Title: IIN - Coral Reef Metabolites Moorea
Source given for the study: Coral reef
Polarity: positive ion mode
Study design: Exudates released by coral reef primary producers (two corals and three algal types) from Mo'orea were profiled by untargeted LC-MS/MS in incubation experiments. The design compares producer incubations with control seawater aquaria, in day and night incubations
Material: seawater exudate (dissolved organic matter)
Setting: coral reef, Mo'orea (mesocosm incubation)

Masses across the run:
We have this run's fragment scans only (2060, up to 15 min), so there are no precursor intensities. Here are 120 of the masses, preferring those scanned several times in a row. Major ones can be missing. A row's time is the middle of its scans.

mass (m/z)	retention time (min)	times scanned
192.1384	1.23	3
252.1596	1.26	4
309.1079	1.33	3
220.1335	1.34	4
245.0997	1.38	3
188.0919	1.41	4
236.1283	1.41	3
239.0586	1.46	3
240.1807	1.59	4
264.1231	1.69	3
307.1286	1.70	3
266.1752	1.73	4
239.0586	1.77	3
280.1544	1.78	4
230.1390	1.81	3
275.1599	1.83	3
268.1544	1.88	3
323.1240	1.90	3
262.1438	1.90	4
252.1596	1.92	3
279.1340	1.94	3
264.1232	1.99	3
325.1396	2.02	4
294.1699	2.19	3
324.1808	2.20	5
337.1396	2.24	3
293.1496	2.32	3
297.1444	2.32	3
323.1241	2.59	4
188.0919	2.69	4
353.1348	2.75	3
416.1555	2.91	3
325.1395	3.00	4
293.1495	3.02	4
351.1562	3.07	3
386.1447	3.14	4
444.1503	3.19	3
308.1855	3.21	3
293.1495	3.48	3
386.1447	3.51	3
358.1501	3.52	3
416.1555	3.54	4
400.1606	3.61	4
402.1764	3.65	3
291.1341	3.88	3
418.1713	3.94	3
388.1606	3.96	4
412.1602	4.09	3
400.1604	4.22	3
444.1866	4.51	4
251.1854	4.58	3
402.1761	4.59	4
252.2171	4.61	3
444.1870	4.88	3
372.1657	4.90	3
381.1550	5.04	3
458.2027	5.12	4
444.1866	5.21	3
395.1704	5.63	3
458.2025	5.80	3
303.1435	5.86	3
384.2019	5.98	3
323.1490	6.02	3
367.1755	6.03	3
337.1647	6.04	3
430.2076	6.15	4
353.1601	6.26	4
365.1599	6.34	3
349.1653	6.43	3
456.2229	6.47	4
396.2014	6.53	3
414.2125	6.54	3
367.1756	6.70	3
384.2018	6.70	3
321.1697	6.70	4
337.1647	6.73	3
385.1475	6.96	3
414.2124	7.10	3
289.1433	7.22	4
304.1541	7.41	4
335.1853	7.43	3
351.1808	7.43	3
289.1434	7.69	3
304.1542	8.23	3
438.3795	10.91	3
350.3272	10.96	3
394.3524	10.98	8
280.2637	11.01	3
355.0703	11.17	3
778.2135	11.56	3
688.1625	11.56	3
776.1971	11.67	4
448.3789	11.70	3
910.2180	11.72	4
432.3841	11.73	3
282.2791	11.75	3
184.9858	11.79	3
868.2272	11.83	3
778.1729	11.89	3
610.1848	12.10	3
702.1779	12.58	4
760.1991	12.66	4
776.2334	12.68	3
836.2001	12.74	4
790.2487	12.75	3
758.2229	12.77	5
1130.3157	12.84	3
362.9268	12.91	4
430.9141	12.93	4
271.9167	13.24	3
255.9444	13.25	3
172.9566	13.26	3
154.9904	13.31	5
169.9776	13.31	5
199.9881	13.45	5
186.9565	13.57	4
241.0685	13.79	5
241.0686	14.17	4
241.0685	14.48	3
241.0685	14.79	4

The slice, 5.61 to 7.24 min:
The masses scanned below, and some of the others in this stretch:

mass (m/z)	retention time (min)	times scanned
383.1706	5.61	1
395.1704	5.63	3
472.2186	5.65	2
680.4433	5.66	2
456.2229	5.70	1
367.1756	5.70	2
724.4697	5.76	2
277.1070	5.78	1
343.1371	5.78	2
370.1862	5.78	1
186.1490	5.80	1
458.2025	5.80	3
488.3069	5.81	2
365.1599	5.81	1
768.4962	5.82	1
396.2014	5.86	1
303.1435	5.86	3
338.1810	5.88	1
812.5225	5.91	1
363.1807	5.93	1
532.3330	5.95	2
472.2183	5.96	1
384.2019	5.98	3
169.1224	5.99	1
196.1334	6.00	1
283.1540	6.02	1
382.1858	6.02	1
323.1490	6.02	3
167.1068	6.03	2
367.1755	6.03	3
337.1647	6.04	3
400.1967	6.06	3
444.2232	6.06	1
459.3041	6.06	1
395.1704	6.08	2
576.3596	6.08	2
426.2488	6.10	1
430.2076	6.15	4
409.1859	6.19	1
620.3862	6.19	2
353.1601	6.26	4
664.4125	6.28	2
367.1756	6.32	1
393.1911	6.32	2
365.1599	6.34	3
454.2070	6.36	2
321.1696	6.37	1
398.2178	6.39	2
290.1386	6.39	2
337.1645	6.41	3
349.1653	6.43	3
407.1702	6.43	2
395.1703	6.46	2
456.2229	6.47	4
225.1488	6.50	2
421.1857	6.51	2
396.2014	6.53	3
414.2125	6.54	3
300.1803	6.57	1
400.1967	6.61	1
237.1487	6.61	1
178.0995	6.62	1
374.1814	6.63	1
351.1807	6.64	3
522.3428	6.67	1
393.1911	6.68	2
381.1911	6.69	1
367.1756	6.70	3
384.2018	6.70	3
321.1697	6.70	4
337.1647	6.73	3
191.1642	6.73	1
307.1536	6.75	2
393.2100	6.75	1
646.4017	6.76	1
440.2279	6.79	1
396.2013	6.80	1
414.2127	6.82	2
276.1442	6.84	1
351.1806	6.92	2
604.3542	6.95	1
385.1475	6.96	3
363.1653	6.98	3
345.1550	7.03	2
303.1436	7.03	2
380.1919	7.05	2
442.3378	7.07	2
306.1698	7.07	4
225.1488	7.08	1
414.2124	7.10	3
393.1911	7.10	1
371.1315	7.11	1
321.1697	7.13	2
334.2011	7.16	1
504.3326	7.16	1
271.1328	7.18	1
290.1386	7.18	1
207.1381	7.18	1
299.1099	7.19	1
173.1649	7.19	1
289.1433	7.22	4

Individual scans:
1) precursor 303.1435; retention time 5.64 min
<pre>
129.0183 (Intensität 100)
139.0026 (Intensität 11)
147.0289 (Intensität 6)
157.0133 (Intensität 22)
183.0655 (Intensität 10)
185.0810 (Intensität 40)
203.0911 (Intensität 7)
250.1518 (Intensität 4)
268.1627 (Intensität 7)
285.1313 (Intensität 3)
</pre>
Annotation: Ion formula C14H23O7+; adduct and structure open. Confidence 1.00. Likely class: Carboxylic acids and derivatives.
Assigned peaks: 129.0183 = C5H5O4+ | 147.0289 = C5H7O5+ | 157.0133 = C6H5O5+ | 183.0655 = C9H11O4+ | 185.0810 = C9H13O4+ | 203.0911 = C9H15O5+

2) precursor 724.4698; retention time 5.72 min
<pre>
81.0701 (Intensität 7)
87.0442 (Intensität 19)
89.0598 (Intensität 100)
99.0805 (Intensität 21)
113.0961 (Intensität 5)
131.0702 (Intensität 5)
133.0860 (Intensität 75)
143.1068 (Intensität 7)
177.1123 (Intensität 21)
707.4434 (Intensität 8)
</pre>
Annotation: Likely formula C32H66O16 ([M+NH4]+, ion C32H70NO16+). Confidence 0.80. Likely class: Organooxygen compounds.
Assigned peaks: 81.0701 = C6H9+ | 87.0442 = C4H7O2+ | 89.0598 = C4H9O2+ | 99.0805 = C6H11O+ | 113.0961 = C7H13O+ | 131.0702 = C6H11O3+ | 133.0860 = C6H13O3+ | 143.1068 = C8H15O2+ | 177.1123 = C8H17O4+ | 707.4434 = C32H67O16+ (loss of NH3)

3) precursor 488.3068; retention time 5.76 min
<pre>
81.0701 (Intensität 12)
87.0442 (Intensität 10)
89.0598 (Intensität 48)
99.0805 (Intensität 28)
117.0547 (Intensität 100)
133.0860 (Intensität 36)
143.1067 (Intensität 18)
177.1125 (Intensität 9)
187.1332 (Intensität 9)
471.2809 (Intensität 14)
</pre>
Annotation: Likely formula C21H42O11 ([M+NH4]+, ion C21H46NO11+). Confidence 0.97.
Assigned peaks: 81.0701 = C6H9+ | 87.0442 = C4H7O2+ | 89.0598 = C4H9O2+ | 99.0805 = C6H11O+ | 117.0547 = C5H9O3+ | 133.0860 = C6H13O3+ | 143.1067 = C8H15O2+ | 177.1125 = C8H17O4+ | 187.1332 = C10H19O3+ | 471.2809 = C21H43O11+ (loss of NH3)

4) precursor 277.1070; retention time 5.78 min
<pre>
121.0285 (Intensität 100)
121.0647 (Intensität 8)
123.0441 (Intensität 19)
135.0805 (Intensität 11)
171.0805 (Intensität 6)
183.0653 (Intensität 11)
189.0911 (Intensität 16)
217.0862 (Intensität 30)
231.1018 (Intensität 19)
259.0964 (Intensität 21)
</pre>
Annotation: Likely formula C15H16O5 ([M+H]+, ion C15H17O5+). Confidence 0.91.
Assigned peaks: 121.0285 = C7H5O2+ | 121.0647 = C8H9O+ | 123.0441 = C7H7O2+ | 135.0805 = C9H11O+ | 171.0805 = C12H11O+ | 183.0653 = C9H11O4+ (loss of C6H6O) | 189.0911 = C12H13O2+ (loss of C3H4O3) | 217.0862 = C13H13O3+ (loss of C2H4O2) | 231.1018 = C14H15O3+ (loss of CH2O2) | 259.0964 = C15H15O4+ (loss of H2O)

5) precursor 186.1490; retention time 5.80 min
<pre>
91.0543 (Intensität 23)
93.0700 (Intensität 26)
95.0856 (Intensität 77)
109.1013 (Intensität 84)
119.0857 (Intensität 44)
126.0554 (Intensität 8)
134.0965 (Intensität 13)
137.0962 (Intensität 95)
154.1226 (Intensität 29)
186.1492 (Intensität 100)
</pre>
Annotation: Ion formula C10H20NO2+; adduct and structure open. Confidence 1.00.
Assigned peaks: 91.0543 = C7H7+ | 93.0700 = C7H9+ | 95.0856 = C7H11+ (loss of C3H9NO2) | 109.1013 = C8H13+ (loss of C2H7NO2) | 119.0857 = C9H11+ | 134.0965 = C9H12N+ | 137.0962 = C9H13O+ | 154.1226 = C9H16NO+ (loss of CH4O) | 186.1492 = C10H20NO2+ (precursor)

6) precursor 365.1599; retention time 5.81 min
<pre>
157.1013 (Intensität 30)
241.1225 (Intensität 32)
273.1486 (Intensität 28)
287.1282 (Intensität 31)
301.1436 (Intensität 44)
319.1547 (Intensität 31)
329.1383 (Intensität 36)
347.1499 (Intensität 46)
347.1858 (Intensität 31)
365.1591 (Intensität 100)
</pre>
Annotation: Ion formula C19H25O7+; adduct and structure open. Confidence 1.00.
Assigned peaks: 157.1013 = C12H13+ | 241.1225 = C16H17O2+ | 273.1486 = C17H21O3+ (loss of C2H4O4) | 287.1282 = C17H19O4+ (loss of C2H6O3) | 301.1436 = C18H21O4+ (loss of CH2O2 + H2O) | 319.1547 = C18H23O5+ (loss of CH2O2) | 329.1383 = C19H21O5+ (loss of 2 H2O) | 347.1499 = C19H23O6+ (loss of H2O) | 365.1591 = C19H25O7+ (precursor)

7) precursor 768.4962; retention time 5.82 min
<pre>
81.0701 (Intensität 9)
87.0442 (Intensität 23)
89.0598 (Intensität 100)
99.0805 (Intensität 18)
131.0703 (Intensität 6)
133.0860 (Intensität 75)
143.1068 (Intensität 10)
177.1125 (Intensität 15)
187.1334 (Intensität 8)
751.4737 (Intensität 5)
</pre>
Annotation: Likely formula C34H70O17 ([M+NH4]+, ion C34H74NO17+). Confidence 0.92. Likely class: Organooxygen compounds.
Structure candidates for C34H70O17 [M+NH4]+, most likely first: 0.07 CCC(CO)(COCCOCCOCCOCCOCCOCCOCCO)COCCOCCOCCOCCOCCOCCOCCO (in silico) | 0.04 CCC(COCCOCCOCCOCCO)(COCCOCCOCCOCCOCCO)COCCOCCOCCOCCOCCO (in silico) | 0.89 none of these
Assigned peaks: 81.0701 = C6H9+ | 87.0442 = C4H7O2+ | 89.0598 = C4H9O2+ | 99.0805 = C6H11O+ | 131.0703 = C6H11O3+ | 133.0860 = C6H13O3+ | 143.1068 = C8H15O2+ | 177.1125 = C8H17O4+ | 187.1334 = C10H19O3+

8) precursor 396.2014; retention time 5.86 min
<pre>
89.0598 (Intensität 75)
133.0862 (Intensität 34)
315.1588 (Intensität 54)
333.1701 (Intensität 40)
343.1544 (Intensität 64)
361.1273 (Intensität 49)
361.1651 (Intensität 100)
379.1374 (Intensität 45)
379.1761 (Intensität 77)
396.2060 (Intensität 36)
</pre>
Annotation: Ion formula C20H30NO7+; adduct and structure open. Confidence 1.00.
Assigned peaks: 89.0598 = C4H9O2+ | 133.0862 = C6H13O3+ | 315.1588 = C19H23O4+ | 333.1701 = C19H25O5+ (loss of CH5NO2) | 343.1544 = C20H23O5+ (loss of 2 H2O + NH3) | 361.1651 = C20H25O6+ (loss of H2O + NH3) | 379.1761 = C20H27O7+ (loss of NH3) | 396.2060 = C20H30NO7+ (precursor)

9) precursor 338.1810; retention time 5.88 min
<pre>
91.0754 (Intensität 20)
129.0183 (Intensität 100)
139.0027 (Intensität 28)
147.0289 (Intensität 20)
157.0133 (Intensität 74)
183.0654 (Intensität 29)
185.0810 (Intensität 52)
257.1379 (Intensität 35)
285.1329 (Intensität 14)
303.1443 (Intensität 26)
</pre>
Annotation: Likely formula C14H24O8 ([M+NH4]+, ion C14H28NO8+). Confidence 0.99. Likely class: Carboxylic acids and derivatives.
Assigned peaks: 91.0754 = C4H11O2+ | 129.0183 = C5H5O4+ | 147.0289 = C5H7O5+ | 157.0133 = C6H5O5+ | 183.0654 = C9H11O4+ | 185.0810 = C9H13O4+ | 257.1379 = C13H21O5+ | 285.1329 = C14H21O6+ (loss of 2 H2O + NH3) | 303.1443 = C14H23O7+ (loss of H2O + NH3)

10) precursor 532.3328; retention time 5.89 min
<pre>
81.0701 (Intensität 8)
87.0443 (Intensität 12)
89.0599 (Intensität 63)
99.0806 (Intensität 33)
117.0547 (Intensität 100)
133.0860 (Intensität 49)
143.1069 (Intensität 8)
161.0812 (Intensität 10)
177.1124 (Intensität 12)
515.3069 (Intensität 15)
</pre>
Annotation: Likely formula C23H46O12 ([M+NH4]+, ion C23H50NO12+). Confidence 0.99.
Assigned peaks: 81.0701 = C6H9+ | 87.0443 = C4H7O2+ | 89.0599 = C4H9O2+ | 99.0806 = C6H11O+ | 117.0547 = C5H9O3+ | 133.0860 = C6H13O3+ | 143.1069 = C8H15O2+ | 161.0812 = C7H13O4+ | 177.1124 = C8H17O4+ | 515.3069 = C23H47O12+ (loss of NH3)

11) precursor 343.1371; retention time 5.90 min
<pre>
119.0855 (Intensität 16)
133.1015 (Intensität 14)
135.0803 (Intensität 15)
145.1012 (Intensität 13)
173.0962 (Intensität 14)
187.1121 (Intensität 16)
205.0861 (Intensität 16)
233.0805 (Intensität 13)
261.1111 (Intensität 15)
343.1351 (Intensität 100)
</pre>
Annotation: Likely formula C14H24O8 ([M+Na]+, ion C14H24NaO8+). Confidence 0.93. Likely class: Carboxylic acids and derivatives. This ion alone may not settle the call.
Assigned peaks: 119.0855 = C9H11+ | 133.1015 = C10H13+ | 135.0803 = C9H11O+ | 145.1012 = C11H13+ | 173.0962 = C12H13O+ | 187.1121 = C13H15O+ | 205.0861 = C12H13O3+ | 233.0805 = C13H13O4+ | 343.1351 = C14H24NaO8+ (precursor)

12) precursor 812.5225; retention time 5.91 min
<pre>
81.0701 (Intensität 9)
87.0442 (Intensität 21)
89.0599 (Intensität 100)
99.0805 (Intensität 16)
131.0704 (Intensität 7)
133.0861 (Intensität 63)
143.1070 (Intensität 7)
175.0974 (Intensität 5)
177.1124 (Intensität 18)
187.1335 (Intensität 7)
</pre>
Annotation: Likely formula C36H74O18 ([M+NH4]+, ion C36H78NO18+). Confidence 0.91. Likely class: Organooxygen compounds.
Assigned peaks: 81.0701 = C6H9+ | 87.0442 = C4H7O2+ | 89.0599 = C4H9O2+ | 99.0805 = C6H11O+ | 131.0704 = C6H11O3+ | 133.0861 = C6H13O3+ | 143.1070 = C8H15O2+ | 175.0974 = C8H15O4+ | 177.1124 = C8H17O4+ | 187.1335 = C10H19O3+

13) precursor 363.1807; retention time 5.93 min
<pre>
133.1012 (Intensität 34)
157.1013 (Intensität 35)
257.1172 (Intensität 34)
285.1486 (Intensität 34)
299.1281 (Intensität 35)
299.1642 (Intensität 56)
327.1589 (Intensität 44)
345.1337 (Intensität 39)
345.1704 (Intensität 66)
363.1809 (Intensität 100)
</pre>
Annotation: Likely formula C20H26O6 ([M+H]+, ion C20H27O6+). Confidence 0.86.
Assigned peaks: 133.1012 = C10H13+ | 157.1013 = C12H13+ | 257.1172 = C16H17O3+ | 285.1486 = C18H21O3+ (loss of C2H6O3) | 299.1281 = C18H19O4+ | 299.1642 = C19H23O3+ (loss of CH2O2 + H2O) | 327.1589 = C20H23O4+ (loss of 2 H2O) | 345.1704 = C20H25O5+ (loss of H2O) | 363.1809 = C20H27O6+ (precursor)

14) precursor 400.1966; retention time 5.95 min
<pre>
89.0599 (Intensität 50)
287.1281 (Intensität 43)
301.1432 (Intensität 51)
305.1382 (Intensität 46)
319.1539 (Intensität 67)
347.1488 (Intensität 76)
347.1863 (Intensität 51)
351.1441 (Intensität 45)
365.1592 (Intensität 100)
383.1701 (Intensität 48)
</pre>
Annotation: Likely formula C19H26O8 ([M+NH4]+, ion C19H30NO8+). Confidence 0.96.
Assigned peaks: 89.0599 = C4H9O2+ | 287.1281 = C17H19O4+ | 301.1432 = C18H21O4+ | 305.1382 = C17H21O5+ | 319.1539 = C18H23O5+ | 347.1488 = C19H23O6+ (loss of 2 H2O + NH3) | 351.1441 = C18H23O7+ | 365.1592 = C19H25O7+ (loss of H2O + NH3) | 383.1701 = C19H27O8+ (loss of NH3)

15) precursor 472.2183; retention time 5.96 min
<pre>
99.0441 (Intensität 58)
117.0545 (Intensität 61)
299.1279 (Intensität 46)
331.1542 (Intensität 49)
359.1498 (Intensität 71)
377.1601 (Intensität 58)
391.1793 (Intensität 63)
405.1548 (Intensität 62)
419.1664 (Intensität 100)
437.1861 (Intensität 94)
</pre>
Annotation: Likely formula C22H30O10 ([M+NH4]+, ion C22H34NO10+). Confidence 0.94.
Assigned peaks: 99.0441 = C5H7O2+ | 117.0545 = C5H9O3+ | 331.1542 = C19H23O5+ | 359.1498 = C20H23O6+ | 377.1601 = C20H25O7+ | 405.1548 = C21H25O8+

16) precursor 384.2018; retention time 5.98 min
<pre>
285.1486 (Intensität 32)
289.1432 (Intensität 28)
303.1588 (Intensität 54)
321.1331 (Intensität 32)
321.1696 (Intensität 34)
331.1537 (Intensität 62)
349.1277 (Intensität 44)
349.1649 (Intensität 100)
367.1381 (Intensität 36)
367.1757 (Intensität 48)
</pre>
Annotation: Likely formula C19H26O7 ([M+NH4]+, ion C19H30NO7+). Confidence 0.98.
Assigned peaks: 285.1486 = C18H21O3+ | 289.1432 = C17H21O4+ | 303.1588 = C18H23O4+ | 321.1331 = C17H21O6+ | 321.1696 = C18H25O5+ (loss of CH5NO2) | 331.1537 = C19H23O5+ (loss of 2 H2O + NH3) | 349.1649 = C19H25O6+ (loss of H2O + NH3) | 367.1757 = C19H27O7+ (loss of NH3)

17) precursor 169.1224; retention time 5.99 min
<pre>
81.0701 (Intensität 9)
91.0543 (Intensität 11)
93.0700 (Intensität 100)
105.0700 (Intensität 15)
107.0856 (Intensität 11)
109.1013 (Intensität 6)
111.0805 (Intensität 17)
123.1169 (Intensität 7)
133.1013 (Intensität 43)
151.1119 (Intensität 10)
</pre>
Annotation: Ion formula C10H17O2+; adduct and structure open. Confidence 1.00.
Assigned peaks: 81.0701 = C6H9+ (loss of C4H8O2) | 91.0543 = C7H7+ | 93.0700 = C7H9+ (loss of C3H8O2) | 105.0700 = C8H9+ | 107.0856 = C8H11+ (loss of C2H6O2) | 109.1013 = C8H13+ (loss of C2H4O2) | 111.0805 = C7H11O+ (loss of C3H6O) | 123.1169 = C9H15+ (loss of CH2O2) | 133.1013 = C10H13+ (loss of 2 H2O) | 151.1119 = C10H15O+ (loss of H2O)

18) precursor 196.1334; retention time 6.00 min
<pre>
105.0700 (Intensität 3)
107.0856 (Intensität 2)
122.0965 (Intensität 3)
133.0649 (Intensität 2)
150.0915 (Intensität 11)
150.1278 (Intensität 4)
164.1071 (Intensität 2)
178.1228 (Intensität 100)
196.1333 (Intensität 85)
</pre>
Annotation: Ion formula C11H18NO2+; adduct and structure open. Confidence 1.00.
Assigned peaks: 150.0915 = C9H12NO+ (loss of C2H6O) | 178.1228 = C11H16NO+ (loss of H2O) | 196.1333 = C11H18NO2+ (precursor)

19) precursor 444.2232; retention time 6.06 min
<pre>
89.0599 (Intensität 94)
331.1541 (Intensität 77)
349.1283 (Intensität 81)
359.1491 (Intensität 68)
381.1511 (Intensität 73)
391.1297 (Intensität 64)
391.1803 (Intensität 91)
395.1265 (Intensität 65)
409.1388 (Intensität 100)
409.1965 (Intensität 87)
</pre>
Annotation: Likely formula C21H30O9 ([M+NH4]+, ion C21H34NO9+).

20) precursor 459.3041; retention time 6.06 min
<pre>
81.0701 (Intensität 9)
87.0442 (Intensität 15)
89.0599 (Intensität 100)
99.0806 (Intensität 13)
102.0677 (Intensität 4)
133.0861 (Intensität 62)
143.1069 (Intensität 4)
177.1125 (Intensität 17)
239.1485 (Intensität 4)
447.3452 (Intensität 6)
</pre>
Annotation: Fragments with one fitting formula: 133.0861 C6H13O3+, 99.0806 C6H11O+, 89.0599 C4H9O2+, 87.0442 C4H7O2+, 81.0701 C6H9+. Often a marker: 133.0861 (polyethylene glycol unit), 89.0599 (polyethylene glycol unit); isomers are possible. Formula: undetermined. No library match.

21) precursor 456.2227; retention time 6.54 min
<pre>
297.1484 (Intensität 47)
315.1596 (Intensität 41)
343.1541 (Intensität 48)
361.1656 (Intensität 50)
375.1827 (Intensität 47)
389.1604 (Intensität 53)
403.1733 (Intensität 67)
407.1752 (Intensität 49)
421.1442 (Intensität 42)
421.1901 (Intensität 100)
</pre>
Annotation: Likely formula C22H30O9 ([M+NH4]+, ion C22H34NO9+). Confidence 0.96.
Assigned peaks: 297.1484 = C19H21O3+ | 315.1596 = C19H23O4+ | 343.1541 = C20H23O5+ | 361.1656 = C20H25O6+ | 389.1604 = C21H25O7+

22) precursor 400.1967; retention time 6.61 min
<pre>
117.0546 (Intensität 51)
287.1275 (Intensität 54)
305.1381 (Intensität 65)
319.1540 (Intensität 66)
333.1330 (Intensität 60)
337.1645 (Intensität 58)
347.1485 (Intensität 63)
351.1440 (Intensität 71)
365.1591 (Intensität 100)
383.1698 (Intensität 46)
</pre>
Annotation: Likely formula C19H26O8 ([M+NH4]+, ion C19H30NO8+). Confidence 0.96.
Assigned peaks: 117.0546 = C5H9O3+ | 287.1275 = C17H19O4+ | 305.1381 = C17H21O5+ | 319.1540 = C18H23O5+ | 333.1330 = C18H21O6+ | 337.1645 = C18H25O6+ (loss of CH5NO2) | 347.1485 = C19H23O6+ (loss of 2 H2O + NH3) | 351.1440 = C18H23O7+ | 365.1591 = C19H25O7+ (loss of H2O + NH3) | 383.1698 = C19H27O8+ (loss of NH3)

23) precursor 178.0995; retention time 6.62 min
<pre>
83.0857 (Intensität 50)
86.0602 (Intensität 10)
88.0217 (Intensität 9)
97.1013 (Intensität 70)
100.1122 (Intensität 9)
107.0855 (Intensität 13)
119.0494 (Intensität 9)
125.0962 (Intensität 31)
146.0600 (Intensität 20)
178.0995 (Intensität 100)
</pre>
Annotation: [M+H]+ of C8H16ClNO; best candidate, uncertain: 8-chlorooctanamide, NC(=O)CCCCCCCCl. Confidence 0.62.
Structure candidates for C8H16ClNO [M+H]+, most likely first: 0.62 8-chlorooctanamide, NC(=O)CCCCCCCCl | 0.38 none of these
Assigned peaks: 83.0857 = C6H11+ (loss of C2H6ClNO) | 86.0602 = C4H8NO+ (loss of C4H9Cl) | 97.1013 = C7H13+ (loss of CH4ClNO) | 100.1122 = C6H14N+ (loss of C2H3ClO) | 178.0995 = C8H17ClNO+ (precursor)

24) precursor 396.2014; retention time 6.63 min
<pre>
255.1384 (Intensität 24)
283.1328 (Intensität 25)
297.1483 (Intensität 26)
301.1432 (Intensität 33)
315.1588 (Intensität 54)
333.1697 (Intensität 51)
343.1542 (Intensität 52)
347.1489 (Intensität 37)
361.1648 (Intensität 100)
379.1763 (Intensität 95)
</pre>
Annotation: Likely formula C20H26O7 ([M+NH4]+, ion C20H30NO7+). Confidence 0.96.
Assigned peaks: 255.1384 = C17H19O2+ | 283.1328 = C18H19O3+ | 297.1483 = C19H21O3+ | 301.1432 = C18H21O4+ | 315.1588 = C19H23O4+ | 333.1697 = C19H25O5+ (loss of CH5NO2) | 343.1542 = C20H23O5+ (loss of 2 H2O + NH3) | 347.1489 = C19H23O6+ | 361.1648 = C20H25O6+ (loss of H2O + NH3) | 379.1763 = C20H27O7+ (loss of NH3)

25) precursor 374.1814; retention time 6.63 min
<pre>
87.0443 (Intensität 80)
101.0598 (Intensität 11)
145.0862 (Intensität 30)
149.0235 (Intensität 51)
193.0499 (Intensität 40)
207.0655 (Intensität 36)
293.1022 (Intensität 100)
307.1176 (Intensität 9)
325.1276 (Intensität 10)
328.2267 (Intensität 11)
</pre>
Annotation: Likely formula C17H24O8 ([M+NH4]+, ion C17H28NO8+). Confidence 0.97.
Assigned peaks: 87.0443 = C4H7O2+ | 101.0598 = C5H9O2+ | 145.0862 = C7H13O3+ | 149.0235 = C8H5O3+ | 193.0499 = C10H9O4+ | 293.1022 = C15H17O6+ | 307.1176 = C16H19O6+ | 325.1276 = C16H21O7+

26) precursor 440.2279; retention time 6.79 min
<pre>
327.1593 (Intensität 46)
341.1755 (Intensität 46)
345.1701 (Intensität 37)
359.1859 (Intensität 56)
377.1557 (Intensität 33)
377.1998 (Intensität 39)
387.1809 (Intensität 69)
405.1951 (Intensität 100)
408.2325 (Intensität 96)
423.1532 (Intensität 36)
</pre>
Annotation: Likely formula C22H30O8 ([M+NH4]+, ion C22H34NO8+). Confidence 0.94.
Assigned peaks: 327.1593 = C20H23O4+ | 341.1755 = C21H25O4+ | 345.1701 = C20H25O5+ | 359.1859 = C21H27O5+ | 387.1809 = C22H27O6+ (loss of 2 H2O + NH3)

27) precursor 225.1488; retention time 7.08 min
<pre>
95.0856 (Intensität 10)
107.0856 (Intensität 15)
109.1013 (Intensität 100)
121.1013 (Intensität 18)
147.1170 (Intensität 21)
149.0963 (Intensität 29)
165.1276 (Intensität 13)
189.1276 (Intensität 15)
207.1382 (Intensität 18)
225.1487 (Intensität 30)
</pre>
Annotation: Likely formula C13H20O3 ([M+H]+, ion C13H21O3+). Confidence 0.90.
Assigned peaks: 95.0856 = C7H11+ | 107.0856 = C8H11+ | 109.1013 = C8H13+ | 121.1013 = C9H13+ | 147.1170 = C11H15+ (loss of C2H6O3) | 149.0963 = C10H13O+ (loss of C3H8O2) | 165.1276 = C11H17O+ (loss of C2H4O2) | 189.1276 = C13H17O+ (loss of 2 H2O) | 207.1382 = C13H19O2+ (loss of H2O) | 225.1487 = C13H21O3+ (precursor)

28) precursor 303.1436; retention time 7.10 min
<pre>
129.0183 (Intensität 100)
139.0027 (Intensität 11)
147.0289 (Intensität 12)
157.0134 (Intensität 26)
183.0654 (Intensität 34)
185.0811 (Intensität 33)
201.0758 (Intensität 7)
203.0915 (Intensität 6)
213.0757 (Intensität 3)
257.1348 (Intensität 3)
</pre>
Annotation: Ion formula C14H23O7+; adduct and structure open. Confidence 1.00. Likely class: Carboxylic acids and derivatives.
Assigned peaks: 129.0183 = C5H5O4+ | 147.0289 = C5H7O5+ | 157.0134 = C6H5O5+ | 183.0654 = C9H11O4+ | 185.0811 = C9H13O4+ | 201.0758 = C9H13O5+ | 203.0915 = C9H15O5+

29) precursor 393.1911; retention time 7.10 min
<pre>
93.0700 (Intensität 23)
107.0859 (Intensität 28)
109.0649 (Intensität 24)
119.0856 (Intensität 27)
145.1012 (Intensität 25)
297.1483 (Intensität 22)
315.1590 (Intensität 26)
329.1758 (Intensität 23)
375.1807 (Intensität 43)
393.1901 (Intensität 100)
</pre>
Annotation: Likely formula C21H28O7 ([M+H]+, ion C21H29O7+). Confidence 0.85.
Assigned peaks: 93.0700 = C7H9+ | 107.0859 = C8H11+ | 109.0649 = C7H9O+ | 119.0856 = C9H11+ | 145.1012 = C11H13+ | 297.1483 = C19H21O3+ | 315.1590 = C19H23O4+ (loss of C2H6O3) | 329.1758 = C20H25O4+ (loss of CH2O2 + H2O) | 375.1807 = C21H27O6+ (loss of H2O) | 393.1901 = C21H29O7+ (precursor)

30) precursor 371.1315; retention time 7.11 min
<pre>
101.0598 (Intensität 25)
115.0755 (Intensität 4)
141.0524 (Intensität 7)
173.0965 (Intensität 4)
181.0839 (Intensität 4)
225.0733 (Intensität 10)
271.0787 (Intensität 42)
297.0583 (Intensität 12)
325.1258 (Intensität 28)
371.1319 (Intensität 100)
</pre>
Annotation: Likely formula C15H24O9 ([M+Na]+, ion C15H24NaO9+). Confidence 0.96. Likely class: Carboxylic acids and derivatives.
Assigned peaks: 101.0598 = C5H9O2+ | 115.0755 = C6H11O2+ | 141.0524 = C5H10NaO3+ | 173.0965 = C12H13O+ | 181.0839 = C8H14NaO3+ | 225.0733 = C9H14NaO5+ | 271.0787 = C10H16NaO7+ | 297.0583 = C11H14NaO8+ (loss of C4H10O) | 325.1258 = C14H22NaO7+ (loss of CH2O2) | 371.1319 = C15H24NaO9+ (precursor)

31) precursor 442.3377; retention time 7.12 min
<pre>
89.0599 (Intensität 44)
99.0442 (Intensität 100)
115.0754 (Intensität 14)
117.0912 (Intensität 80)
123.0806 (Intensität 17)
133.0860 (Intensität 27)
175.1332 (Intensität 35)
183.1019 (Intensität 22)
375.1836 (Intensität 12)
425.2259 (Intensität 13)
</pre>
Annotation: Tentatively PPG (7), CC(O)COC(C)COC(C)COC(C)COC(C)COC(C)COC(C)CO or a related isomer (C21H44O8, [M+NH4]+). Confidence 0.55.
Structure candidates for C21H44O8 [M+NH4]+, most likely first: 0.08 PPG (7), CC(O)COC(C)COC(C)COC(C)COC(C)COC(C)COC(C)CO | 0.03 OCCCOCCCOCCCOCCCOCCCOCCCOCCCO | 0.89 none of these
Assigned peaks: 89.0599 = C4H9O2+ | 99.0442 = C5H7O2+ | 115.0754 = C6H11O2+ | 117.0912 = C6H13O2+ | 123.0806 = C8H11O+ | 133.0860 = C6H13O3+ | 175.1332 = C9H19O3+ | 183.1019 = C10H15O3+

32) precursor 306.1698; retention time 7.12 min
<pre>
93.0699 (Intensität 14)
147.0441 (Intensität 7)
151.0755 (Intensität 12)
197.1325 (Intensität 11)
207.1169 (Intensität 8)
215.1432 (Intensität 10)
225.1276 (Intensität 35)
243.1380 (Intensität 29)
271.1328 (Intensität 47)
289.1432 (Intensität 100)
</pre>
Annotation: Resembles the [M+NH4]+ spectrum of 11a-Hydroxy-4,4,9-trimethyl-9-vinyl-1,2,3,4,9,10,11,11a-octahydrodibenzo[c,e]oxepine-5,7-dione (C=CC1(C)C=C2C(=O)OC(=O)C3=C(CCCC3(C)C)C2(O)CC1, m/z 334.2013); the precursor differs by -C2H4. Formula C17H20O4, [M+NH4]+. The formula is firmer than the structure.
Assigned peaks: 93.0699 = C7H9+ | 197.1325 = C15H17+ | 207.1169 = C16H15+ | 225.1276 = C16H17O+ | 243.1380 = C16H19O2+ (loss of CH5NO2) | 271.1328 = C17H19O3+ (loss of H2O + NH3) | 289.1432 = C17H21O4+ (loss of NH3)

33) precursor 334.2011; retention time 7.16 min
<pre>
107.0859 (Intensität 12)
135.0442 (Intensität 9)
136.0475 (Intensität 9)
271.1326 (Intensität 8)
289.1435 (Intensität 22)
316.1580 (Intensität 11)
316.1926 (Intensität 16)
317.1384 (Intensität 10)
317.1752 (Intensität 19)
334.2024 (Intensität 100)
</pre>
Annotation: Ion formula C19H28NO4+; adduct and structure open. Confidence 0.99.
Assigned peaks: 107.0859 = C8H11+ | 135.0442 = C8H7O2+ | 271.1326 = C17H19O3+ | 289.1435 = C17H21O4+ (loss of C2H7N) | 317.1752 = C19H25O4+ (loss of NH3) | 334.2024 = C19H28NO4+ (precursor)

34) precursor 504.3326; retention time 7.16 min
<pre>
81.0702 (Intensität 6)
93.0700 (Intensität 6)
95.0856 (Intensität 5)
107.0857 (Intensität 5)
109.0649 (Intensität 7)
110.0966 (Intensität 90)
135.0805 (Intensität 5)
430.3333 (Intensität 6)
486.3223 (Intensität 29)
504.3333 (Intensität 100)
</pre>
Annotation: Ion formula C29H46NO6+; adduct and structure open. Confidence 1.00.
Assigned peaks: 81.0702 = C6H9+ | 93.0700 = C7H9+ | 95.0856 = C7H11+ | 107.0857 = C8H11+ | 109.0649 = C7H9O+ | 110.0966 = C7H12N+ | 135.0805 = C9H11O+ | 430.3333 = C27H44NO3+ (loss of C2H2O3) | 486.3223 = C29H44NO5+ (loss of H2O) | 504.3333 = C29H46NO6+ (precursor)

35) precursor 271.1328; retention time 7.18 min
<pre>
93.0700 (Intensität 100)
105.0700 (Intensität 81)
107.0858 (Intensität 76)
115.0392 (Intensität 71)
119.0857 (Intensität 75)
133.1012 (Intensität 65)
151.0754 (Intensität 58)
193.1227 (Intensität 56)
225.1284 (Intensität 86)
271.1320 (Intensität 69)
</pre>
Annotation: Ion formula C17H19O3+; adduct and structure open. Confidence 1.00.
Assigned peaks: 93.0700 = C7H9+ | 105.0700 = C8H9+ | 107.0858 = C8H11+ | 115.0392 = C5H7O3+ | 119.0857 = C9H11+ | 133.1012 = C10H13+ | 151.0754 = C9H11O2+ | 225.1284 = C16H17O+ (loss of CH2O2) | 271.1320 = C17H19O3+ (precursor)

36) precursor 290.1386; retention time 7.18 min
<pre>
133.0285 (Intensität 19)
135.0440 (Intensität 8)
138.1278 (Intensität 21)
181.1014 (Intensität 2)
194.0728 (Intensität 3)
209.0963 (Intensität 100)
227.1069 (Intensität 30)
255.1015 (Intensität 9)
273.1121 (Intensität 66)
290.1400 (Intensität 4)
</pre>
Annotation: Ion formula C16H20NO4+; adduct and structure open. Confidence 1.00.
Assigned peaks: 133.0285 = C8H5O2+ | 135.0440 = C8H7O2+ | 209.0963 = C15H13O+ | 227.1069 = C15H15O2+ (loss of CH5NO2) | 255.1015 = C16H15O3+ (loss of H2O + NH3) | 273.1121 = C16H17O4+ (loss of NH3) | 290.1400 = C16H20NO4+ (precursor)

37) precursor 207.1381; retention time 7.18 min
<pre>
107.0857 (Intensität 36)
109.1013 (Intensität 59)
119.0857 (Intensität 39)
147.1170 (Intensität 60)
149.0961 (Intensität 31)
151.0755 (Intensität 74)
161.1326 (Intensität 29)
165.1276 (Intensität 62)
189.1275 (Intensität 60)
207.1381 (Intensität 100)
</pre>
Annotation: Ion formula C13H19O2+; adduct and structure open. Confidence 1.00.
Assigned peaks: 107.0857 = C8H11+ | 109.1013 = C8H13+ (loss of C5H6O2) | 119.0857 = C9H11+ (loss of C4H8O2) | 147.1170 = C11H15+ (loss of C2H4O2) | 149.0961 = C10H13O+ (loss of C3H6O) | 151.0755 = C9H11O2+ (loss of C4H8) | 161.1326 = C12H17+ (loss of CH2O2) | 165.1276 = C11H17O+ (loss of C2H2O) | 189.1275 = C13H17O+ (loss of H2O) | 207.1381 = C13H19O2+ (precursor)

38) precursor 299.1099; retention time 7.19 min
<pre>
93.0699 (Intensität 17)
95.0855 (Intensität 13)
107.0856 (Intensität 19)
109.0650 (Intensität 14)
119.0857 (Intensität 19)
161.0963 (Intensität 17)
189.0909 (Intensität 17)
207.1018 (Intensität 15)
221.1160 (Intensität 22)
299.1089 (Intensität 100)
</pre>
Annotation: Likely formula C12H20O7 ([M+Na]+, ion C12H20NaO7+). Confidence 0.91. Likely class: Carboxylic acids and derivatives. This ion alone may not settle the call.
Assigned peaks: 93.0699 = C7H9+ | 95.0855 = C7H11+ | 107.0856 = C8H11+ | 109.0650 = C7H9O+ | 119.0857 = C9H11+ | 161.0963 = C11H13O+ | 207.1018 = C12H15O3+ | 221.1160 = C11H18NaO3+ (loss of CH2O4) | 299.1089 = C12H20NaO7+ (precursor)

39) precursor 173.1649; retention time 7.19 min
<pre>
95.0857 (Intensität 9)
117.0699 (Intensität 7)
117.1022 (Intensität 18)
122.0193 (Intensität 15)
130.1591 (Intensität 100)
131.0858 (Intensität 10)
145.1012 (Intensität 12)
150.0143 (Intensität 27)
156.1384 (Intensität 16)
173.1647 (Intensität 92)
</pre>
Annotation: Likely formula C9H20N2O ([M+H]+, ion C9H21N2O+). Confidence 1.00. Likely class: Organic carbonic acids and derivatives.
Structure candidates for C9H20N2O [M+H]+, most likely first: 0.37 1,1-dibutylurea, CCCCN(CCCC)C(N)=O | 0.63 none of these
Assigned peaks: 95.0857 = C7H11+ | 117.1022 = C5H13N2O+ (loss of C4H8) | 130.1591 = C8H20N+ (loss of HNCO) | 156.1384 = C9H18NO+ (loss of NH3) | 173.1647 = C9H21N2O+ (precursor)

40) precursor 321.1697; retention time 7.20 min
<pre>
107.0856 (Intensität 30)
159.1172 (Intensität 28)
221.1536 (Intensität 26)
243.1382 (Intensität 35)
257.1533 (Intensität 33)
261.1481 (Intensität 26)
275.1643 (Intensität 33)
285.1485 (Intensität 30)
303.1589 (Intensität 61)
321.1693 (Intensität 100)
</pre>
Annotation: Ion formula C18H25O5+; adduct and structure open. Confidence 1.00.
Assigned peaks: 107.0856 = C8H11+ | 159.1172 = C12H15+ | 221.1536 = C14H21O2+ | 243.1382 = C16H19O2+ (loss of C2H6O3) | 257.1533 = C17H21O2+ (loss of CH2O2 + H2O) | 261.1481 = C16H21O3+ (loss of C2H4O2) | 275.1643 = C17H23O3+ (loss of CH2O2) | 285.1485 = C18H21O3+ (loss of 2 H2O) | 303.1589 = C18H23O4+ (loss of H2O) | 321.1693 = C18H25O5+ (precursor)

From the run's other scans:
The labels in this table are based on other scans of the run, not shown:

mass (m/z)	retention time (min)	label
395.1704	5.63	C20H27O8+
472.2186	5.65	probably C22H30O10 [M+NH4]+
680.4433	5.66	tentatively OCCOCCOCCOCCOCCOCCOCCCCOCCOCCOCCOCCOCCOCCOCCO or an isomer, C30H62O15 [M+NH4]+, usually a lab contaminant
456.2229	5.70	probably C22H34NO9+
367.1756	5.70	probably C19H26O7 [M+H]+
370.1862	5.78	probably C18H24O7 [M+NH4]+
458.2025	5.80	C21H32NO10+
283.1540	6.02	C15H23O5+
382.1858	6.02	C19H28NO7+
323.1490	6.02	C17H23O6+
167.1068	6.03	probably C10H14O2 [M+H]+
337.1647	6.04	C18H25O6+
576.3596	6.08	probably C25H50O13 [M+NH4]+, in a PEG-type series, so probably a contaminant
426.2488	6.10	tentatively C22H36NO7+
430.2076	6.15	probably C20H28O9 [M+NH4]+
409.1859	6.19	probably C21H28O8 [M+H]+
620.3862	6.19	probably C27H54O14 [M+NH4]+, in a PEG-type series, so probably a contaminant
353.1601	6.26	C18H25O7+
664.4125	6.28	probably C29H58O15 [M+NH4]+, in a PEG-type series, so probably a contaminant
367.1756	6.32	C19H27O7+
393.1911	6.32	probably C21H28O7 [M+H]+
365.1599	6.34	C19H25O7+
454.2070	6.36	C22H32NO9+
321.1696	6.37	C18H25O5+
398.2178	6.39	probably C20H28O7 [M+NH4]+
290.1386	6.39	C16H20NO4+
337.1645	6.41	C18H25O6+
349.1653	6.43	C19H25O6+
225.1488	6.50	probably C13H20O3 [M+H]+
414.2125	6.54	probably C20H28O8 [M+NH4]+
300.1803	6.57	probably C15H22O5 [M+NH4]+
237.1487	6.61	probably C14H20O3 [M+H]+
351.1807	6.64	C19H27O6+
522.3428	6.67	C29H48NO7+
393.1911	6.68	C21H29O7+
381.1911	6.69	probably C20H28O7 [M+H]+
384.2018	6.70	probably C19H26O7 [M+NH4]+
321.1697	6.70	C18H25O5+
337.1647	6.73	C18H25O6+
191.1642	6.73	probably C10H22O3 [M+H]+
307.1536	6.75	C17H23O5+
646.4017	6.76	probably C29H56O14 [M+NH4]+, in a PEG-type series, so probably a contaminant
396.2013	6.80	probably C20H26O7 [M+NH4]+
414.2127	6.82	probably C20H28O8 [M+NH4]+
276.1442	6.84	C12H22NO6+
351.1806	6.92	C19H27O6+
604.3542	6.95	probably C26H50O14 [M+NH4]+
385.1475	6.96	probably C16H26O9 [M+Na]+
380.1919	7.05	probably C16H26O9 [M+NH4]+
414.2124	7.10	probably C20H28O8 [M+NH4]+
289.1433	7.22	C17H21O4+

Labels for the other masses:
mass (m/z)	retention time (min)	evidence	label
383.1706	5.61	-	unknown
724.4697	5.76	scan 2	probably C32H66O16 [M+NH4]+, in a PEG-type series, so probably a contaminant
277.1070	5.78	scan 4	probably C15H16O5 [M+H]+
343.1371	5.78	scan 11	probably C14H24O8 [M+Na]+
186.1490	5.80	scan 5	C10H20NO2+
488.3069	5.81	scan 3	probably C21H42O11 [M+NH4]+, in a PEG-type series, so probably a contaminant
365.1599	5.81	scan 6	C19H25O7+
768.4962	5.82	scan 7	probably C34H70O17 [M+NH4]+, in a PEG-type series, so probably a contaminant
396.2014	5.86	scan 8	C20H30NO7+
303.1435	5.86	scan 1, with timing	probably [M+H-H2O]+ of the molecule that gives 338.1810 (C14H24O8)
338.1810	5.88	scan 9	probably C14H24O8 [M+NH4]+
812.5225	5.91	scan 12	probably C36H74O18 [M+NH4]+, in a PEG-type series, so probably a contaminant
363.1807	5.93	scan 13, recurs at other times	probably C20H26O6 [M+H]+ (perhaps background, or a peak's tail)
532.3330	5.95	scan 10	probably C23H46O12 [M+NH4]+, in a PEG-type series, so probably a contaminant
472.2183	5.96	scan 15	probably C22H30O10 [M+NH4]+
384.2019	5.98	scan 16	probably C19H26O7 [M+NH4]+
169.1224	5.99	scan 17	C10H17O2+
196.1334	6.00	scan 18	C11H18NO2+
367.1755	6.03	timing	probably [M+H]+ of the molecule that gives 384.2019 (C19H26O7)
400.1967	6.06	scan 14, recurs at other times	probably C19H26O8 [M+NH4]+ (perhaps background, or a peak's tail)
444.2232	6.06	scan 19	probably C21H30O9 [M+NH4]+
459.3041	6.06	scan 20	unknown
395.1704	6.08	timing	probably [M+H-H2O]+ of the molecule that gives 430.2076 (C20H28O9)
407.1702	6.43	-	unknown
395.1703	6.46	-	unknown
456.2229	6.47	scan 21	probably C22H30O9 [M+NH4]+
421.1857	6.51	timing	probably [M+H-H2O]+ of the molecule that gives 456.2229 (C22H30O9)
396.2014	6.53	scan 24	probably C20H26O7 [M+NH4]+
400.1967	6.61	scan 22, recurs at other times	probably C19H26O8 [M+NH4]+ (perhaps background, or a peak's tail)
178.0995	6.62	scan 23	tentatively 8-chlorooctanamide, C8H16ClNO [M+H]+
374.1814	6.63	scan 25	probably C17H24O8 [M+NH4]+
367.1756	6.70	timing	probably [M+H]+ of the molecule that gives 384.2018 (C19H26O7)
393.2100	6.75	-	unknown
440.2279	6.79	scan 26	probably C22H30O8 [M+NH4]+
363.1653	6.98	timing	probably [M+H]+ of the molecule that gives 380.1919 (C16H26O9)
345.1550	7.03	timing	probably [M+H-H2O]+ of the molecule that gives 380.1919 (C16H26O9)
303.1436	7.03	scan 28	C14H23O7+
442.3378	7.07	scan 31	tentatively PPG (7) or an isomer, C21H44O8 [M+NH4]+, usually a lab contaminant
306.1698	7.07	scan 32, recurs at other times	probably C17H20O4 [M+NH4]+ (perhaps background, or a peak's tail)
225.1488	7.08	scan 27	probably C13H20O3 [M+H]+
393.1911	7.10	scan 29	probably C21H28O7 [M+H]+
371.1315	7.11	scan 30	probably C15H24O9 [M+Na]+
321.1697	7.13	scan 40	C18H25O5+
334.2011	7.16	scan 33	C19H28NO4+
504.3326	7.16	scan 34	C29H46NO6+
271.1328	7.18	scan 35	C17H19O3+
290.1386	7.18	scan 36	C16H20NO4+
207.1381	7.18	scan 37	C13H19O2+
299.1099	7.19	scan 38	probably C12H20O7 [M+Na]+
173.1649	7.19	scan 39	probably C9H20N2O [M+H]+

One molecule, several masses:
- At 5.88 min, 2 masses probably come from one molecule, C14H24O8: 338.1810 [M+NH4]+ and 303.1435 [M+H-H2O]+.
- At 5.98 min, 2 masses probably come from one molecule, C19H26O7: 384.2019 [M+NH4]+ and 367.1755 [M+H]+.
- At 6.15 min, 2 masses probably come from one molecule, C20H28O9: 430.2076 [M+NH4]+ and 395.1704 [M+H-H2O]+.
- At 6.47 min, 2 masses probably come from one molecule, C22H30O9: 456.2229 [M+NH4]+ and 421.1857 [M+H-H2O]+.
- At 6.70 min, 2 masses probably come from one molecule, C19H26O7: 384.2018 [M+NH4]+ and 367.1756 [M+H]+.
- At 7.05 min, 3 masses probably come from one molecule, C16H26O9: 380.1919 [M+NH4]+, 363.1653 [M+H]+ and 345.1550 [M+H-H2O]+.